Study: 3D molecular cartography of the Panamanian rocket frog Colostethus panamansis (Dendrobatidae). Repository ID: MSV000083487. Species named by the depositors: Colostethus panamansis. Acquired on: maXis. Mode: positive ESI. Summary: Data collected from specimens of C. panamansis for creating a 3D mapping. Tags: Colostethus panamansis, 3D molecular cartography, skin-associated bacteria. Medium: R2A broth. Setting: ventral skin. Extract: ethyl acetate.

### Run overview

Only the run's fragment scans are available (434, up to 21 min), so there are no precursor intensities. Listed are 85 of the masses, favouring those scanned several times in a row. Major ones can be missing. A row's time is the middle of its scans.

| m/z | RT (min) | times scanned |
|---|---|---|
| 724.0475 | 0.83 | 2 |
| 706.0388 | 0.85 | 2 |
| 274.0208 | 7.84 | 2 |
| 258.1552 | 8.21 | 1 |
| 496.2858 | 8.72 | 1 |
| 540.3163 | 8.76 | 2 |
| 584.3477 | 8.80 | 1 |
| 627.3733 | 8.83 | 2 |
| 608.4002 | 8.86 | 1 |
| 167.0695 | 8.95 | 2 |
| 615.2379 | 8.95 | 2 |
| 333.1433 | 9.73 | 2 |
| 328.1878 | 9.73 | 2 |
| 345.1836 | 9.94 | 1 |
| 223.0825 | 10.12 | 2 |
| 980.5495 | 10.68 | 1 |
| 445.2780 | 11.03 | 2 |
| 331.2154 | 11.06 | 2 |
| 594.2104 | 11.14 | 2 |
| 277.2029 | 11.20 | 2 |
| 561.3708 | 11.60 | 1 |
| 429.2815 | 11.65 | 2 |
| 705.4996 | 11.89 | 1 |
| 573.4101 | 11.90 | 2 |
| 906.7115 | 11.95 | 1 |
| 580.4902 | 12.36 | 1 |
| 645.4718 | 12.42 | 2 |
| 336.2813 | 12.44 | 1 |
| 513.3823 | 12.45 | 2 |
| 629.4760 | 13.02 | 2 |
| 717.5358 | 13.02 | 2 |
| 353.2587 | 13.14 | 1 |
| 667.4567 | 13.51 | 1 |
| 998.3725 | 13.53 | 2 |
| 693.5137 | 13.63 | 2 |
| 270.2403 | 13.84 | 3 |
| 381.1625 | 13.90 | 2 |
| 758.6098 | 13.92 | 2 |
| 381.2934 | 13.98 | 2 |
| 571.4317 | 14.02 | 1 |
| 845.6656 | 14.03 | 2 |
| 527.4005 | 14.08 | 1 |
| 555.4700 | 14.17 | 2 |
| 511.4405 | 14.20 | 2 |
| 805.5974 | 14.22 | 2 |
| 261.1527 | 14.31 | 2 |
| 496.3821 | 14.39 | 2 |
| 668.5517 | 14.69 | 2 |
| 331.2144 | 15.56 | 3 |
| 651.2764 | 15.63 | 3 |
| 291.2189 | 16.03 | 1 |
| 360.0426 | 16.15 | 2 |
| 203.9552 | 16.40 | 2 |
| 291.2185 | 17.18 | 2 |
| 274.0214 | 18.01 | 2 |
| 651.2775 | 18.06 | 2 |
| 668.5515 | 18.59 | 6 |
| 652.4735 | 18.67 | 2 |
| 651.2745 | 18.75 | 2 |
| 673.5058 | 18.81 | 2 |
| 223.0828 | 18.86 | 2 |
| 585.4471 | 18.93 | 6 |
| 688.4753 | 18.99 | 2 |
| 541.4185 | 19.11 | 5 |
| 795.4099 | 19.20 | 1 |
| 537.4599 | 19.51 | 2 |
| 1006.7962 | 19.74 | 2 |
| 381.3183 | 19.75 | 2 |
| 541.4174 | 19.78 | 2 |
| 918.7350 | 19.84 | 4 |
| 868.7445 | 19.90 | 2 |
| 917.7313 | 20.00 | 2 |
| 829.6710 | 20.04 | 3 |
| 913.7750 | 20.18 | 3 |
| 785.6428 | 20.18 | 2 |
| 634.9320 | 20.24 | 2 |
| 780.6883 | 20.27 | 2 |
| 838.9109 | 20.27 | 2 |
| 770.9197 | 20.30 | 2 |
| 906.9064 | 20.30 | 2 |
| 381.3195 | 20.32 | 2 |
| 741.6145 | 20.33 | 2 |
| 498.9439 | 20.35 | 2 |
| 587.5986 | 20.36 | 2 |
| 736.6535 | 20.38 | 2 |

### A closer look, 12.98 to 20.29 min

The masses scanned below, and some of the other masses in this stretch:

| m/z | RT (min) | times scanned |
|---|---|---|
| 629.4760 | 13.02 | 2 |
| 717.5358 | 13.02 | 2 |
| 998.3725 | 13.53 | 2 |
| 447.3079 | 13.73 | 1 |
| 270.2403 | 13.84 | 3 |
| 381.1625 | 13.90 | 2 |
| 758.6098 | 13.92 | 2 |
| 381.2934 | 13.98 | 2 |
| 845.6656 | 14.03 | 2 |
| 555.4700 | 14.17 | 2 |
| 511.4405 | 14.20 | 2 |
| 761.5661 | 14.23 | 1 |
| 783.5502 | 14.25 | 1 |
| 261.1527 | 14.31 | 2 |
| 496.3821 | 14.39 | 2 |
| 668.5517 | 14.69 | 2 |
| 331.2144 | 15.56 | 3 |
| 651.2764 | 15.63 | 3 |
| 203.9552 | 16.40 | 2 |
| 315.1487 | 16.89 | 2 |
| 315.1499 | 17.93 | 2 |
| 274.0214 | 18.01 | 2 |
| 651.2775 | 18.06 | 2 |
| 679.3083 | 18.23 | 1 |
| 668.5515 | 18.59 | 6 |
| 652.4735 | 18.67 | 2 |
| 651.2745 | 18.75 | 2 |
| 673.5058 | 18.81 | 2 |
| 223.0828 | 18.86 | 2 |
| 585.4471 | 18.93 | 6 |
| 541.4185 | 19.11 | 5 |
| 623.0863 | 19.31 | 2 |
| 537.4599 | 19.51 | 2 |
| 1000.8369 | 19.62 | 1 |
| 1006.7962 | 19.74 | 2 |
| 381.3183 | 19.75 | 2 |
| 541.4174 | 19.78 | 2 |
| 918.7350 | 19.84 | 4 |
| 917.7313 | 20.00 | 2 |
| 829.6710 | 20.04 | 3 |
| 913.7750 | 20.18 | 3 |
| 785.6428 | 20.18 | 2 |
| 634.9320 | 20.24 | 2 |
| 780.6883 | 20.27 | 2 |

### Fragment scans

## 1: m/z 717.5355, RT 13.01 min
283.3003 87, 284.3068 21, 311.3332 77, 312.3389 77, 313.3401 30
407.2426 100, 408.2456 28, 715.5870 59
Ion formula probably C39H75NO8P+. The selected precursor is its M+1 isotope peak. Confidence 0.57.

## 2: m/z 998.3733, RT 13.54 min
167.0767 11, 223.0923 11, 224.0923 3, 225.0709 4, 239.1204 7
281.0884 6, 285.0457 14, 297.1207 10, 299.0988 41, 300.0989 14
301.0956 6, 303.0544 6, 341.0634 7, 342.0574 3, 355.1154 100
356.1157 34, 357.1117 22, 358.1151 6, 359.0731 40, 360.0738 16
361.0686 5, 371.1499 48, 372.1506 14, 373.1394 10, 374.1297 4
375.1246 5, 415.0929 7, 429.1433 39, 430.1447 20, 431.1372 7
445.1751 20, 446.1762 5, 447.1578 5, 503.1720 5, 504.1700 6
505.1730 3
Likely siloxane background ion. A better scan would help confirm this. Confidence 0.83.

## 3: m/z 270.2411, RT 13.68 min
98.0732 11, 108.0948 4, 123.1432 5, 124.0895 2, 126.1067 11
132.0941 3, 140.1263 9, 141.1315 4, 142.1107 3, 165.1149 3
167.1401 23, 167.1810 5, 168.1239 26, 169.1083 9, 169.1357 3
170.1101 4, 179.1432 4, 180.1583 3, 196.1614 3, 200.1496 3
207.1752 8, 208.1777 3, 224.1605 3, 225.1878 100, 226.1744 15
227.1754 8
Ion formula probably C16H32NO2+. A better scan would help confirm this. Some main peaks are unassigned, so the spectrum may be mixed.

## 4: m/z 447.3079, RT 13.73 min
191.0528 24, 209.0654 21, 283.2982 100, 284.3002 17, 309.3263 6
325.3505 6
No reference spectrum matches. Tentative formulas, best first: C22H43N2O7+, score 0.13.

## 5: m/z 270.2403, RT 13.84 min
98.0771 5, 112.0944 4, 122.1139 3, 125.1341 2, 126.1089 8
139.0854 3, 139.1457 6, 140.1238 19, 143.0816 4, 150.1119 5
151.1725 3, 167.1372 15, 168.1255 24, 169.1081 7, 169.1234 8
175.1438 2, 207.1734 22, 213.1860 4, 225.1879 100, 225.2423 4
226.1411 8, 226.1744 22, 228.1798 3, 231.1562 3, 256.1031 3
Ion formula probably C16H32NO2+. A better scan would help confirm this. Some main peaks are unassigned, so the spectrum may be mixed.

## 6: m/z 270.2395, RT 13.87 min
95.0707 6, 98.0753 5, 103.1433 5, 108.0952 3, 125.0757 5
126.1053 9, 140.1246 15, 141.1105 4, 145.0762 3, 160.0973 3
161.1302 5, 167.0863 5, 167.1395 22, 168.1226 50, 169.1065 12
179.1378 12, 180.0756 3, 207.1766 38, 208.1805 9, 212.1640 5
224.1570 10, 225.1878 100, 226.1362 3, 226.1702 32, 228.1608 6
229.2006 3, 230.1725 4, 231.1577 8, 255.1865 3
Ion formula probably C16H32NO2+. A better scan would help confirm this. Some main peaks are unassigned, so the spectrum may be mixed.

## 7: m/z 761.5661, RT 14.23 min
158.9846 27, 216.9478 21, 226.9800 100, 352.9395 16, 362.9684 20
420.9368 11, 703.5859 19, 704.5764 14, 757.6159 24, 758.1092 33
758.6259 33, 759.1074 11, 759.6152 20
Ion formula probably C40H73N8O6+. This ion alone may not settle the call.

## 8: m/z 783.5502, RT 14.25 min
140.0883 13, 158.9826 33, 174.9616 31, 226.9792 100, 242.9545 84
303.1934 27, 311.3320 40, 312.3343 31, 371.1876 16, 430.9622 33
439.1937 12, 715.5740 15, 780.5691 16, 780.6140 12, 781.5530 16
Ion formula probably C40H72N8NaO6+. This ion alone may not settle the call.

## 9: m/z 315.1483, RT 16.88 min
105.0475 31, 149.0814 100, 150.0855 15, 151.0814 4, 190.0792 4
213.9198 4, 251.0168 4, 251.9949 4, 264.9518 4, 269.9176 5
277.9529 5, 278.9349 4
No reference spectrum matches. Tentative formulas, best first: C13H23N4O3S+, score 0.08.

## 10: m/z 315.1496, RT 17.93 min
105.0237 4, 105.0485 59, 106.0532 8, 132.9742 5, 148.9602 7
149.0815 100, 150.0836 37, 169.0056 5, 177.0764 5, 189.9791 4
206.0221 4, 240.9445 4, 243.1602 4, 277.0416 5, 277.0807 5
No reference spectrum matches. Tentative formulas, best first: C13H23N4O3S+, score 0.11.

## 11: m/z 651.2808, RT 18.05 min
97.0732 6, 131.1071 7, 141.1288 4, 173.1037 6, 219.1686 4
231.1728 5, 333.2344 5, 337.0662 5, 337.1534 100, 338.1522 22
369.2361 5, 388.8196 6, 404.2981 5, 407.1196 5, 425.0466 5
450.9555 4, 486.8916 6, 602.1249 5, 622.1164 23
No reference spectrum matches. Tentative formulas, best first: C40H40N2NaO5+, score 0.18.

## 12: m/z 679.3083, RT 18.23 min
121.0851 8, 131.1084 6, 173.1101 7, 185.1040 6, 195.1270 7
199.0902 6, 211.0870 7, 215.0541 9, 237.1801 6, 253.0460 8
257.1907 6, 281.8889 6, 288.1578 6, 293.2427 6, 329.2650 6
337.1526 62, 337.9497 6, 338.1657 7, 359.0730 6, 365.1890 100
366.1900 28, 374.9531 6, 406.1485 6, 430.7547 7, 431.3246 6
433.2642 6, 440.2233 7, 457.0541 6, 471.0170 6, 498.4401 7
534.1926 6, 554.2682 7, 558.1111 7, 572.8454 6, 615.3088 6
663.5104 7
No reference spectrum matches. No formula scored well. By mass alone: 131.1084 C7H15O2+, 121.0851 C5H13O3+.

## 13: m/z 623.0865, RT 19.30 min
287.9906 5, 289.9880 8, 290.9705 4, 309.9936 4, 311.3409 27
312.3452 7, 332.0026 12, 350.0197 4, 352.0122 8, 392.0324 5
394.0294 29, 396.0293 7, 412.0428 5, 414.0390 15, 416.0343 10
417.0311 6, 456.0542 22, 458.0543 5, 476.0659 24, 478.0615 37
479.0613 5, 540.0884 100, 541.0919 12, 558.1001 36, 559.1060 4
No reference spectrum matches. Tentative formulas, best first: C26H23O18+, score 0.31.

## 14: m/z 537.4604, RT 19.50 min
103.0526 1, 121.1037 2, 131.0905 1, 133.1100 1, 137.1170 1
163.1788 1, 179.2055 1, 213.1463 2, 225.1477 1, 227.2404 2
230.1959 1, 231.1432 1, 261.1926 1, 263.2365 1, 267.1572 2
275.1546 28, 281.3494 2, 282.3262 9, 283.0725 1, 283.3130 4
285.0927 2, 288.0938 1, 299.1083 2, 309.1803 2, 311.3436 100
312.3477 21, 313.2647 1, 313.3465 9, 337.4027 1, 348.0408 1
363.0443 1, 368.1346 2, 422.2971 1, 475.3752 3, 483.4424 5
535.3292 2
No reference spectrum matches. Tentative formulas, best first: C32H61N2O4+, score 0.20.

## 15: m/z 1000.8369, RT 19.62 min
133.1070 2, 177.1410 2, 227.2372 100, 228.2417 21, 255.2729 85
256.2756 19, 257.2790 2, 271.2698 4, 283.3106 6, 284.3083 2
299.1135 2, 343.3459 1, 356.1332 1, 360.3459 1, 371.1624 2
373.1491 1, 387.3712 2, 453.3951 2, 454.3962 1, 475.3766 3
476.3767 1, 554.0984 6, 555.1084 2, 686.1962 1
Ion formula probably C65H110NO6+.

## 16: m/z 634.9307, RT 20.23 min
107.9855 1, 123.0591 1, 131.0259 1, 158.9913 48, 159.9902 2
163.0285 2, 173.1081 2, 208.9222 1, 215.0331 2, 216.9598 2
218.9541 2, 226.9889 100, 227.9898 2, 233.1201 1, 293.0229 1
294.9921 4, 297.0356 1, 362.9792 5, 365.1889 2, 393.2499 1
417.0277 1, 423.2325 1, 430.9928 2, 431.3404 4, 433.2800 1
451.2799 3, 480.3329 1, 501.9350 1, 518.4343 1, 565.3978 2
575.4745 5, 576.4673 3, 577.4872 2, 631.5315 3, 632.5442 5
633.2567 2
Likely inorganic or metal-containing ion. A better scan would help confirm this. Confidence 0.65.

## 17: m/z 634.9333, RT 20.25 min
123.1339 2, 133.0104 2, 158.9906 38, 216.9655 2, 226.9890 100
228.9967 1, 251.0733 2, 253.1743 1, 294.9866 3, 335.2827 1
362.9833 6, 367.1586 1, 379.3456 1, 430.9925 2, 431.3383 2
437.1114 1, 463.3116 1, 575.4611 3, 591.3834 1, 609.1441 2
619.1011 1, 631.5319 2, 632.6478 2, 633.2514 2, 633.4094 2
Likely inorganic or metal-containing ion. A better scan would help confirm this. Confidence 0.69.

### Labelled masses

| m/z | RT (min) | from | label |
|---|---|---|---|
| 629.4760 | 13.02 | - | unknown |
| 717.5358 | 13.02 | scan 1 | perhaps an isotope peak of C39H75NO8P+ |
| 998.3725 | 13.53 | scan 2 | probably a siloxane background ion |
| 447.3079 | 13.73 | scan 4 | unknown |
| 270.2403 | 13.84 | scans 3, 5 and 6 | tentatively C16H32NO2+ (the spectrum may be mixed) |
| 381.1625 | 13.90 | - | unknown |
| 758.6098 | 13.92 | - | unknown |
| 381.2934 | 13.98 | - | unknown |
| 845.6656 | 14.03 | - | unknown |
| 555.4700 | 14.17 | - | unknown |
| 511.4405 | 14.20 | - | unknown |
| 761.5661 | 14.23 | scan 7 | tentatively C40H73N8O6+ |
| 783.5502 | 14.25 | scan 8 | tentatively C40H72N8NaO6+ |
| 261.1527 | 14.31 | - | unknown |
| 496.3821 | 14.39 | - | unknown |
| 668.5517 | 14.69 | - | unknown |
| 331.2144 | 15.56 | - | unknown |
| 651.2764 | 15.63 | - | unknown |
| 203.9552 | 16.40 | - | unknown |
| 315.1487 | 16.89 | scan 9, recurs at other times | unknown (perhaps background, or a peak's tail) |
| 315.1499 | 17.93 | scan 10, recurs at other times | unknown (perhaps background, or a peak's tail) |
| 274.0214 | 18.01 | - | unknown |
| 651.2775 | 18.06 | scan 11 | unknown |
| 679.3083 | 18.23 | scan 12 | unknown |
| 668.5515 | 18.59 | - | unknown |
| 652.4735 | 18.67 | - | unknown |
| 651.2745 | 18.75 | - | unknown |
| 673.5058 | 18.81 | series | likely an ethoxylated polymer, in a series with steps of C2H4O |
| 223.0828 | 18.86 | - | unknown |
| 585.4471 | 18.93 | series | likely an ethoxylated polymer, in a series with steps of C2H4O |
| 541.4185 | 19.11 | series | likely an ethoxylated polymer, in a series with steps of C2H4O |
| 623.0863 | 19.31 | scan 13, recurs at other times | unknown (perhaps background, or a peak's tail) |
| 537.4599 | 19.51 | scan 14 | unknown |
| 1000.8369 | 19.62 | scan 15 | tentatively C65H110NO6+ |
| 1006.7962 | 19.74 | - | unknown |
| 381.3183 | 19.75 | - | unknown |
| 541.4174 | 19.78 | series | likely an ethoxylated polymer, in a series with steps of C2H4O |
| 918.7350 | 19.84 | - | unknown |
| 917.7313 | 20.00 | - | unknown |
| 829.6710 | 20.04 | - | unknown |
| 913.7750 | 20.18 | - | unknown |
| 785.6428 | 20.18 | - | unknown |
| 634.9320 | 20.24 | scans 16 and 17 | probably an inorganic or metal-containing ion |
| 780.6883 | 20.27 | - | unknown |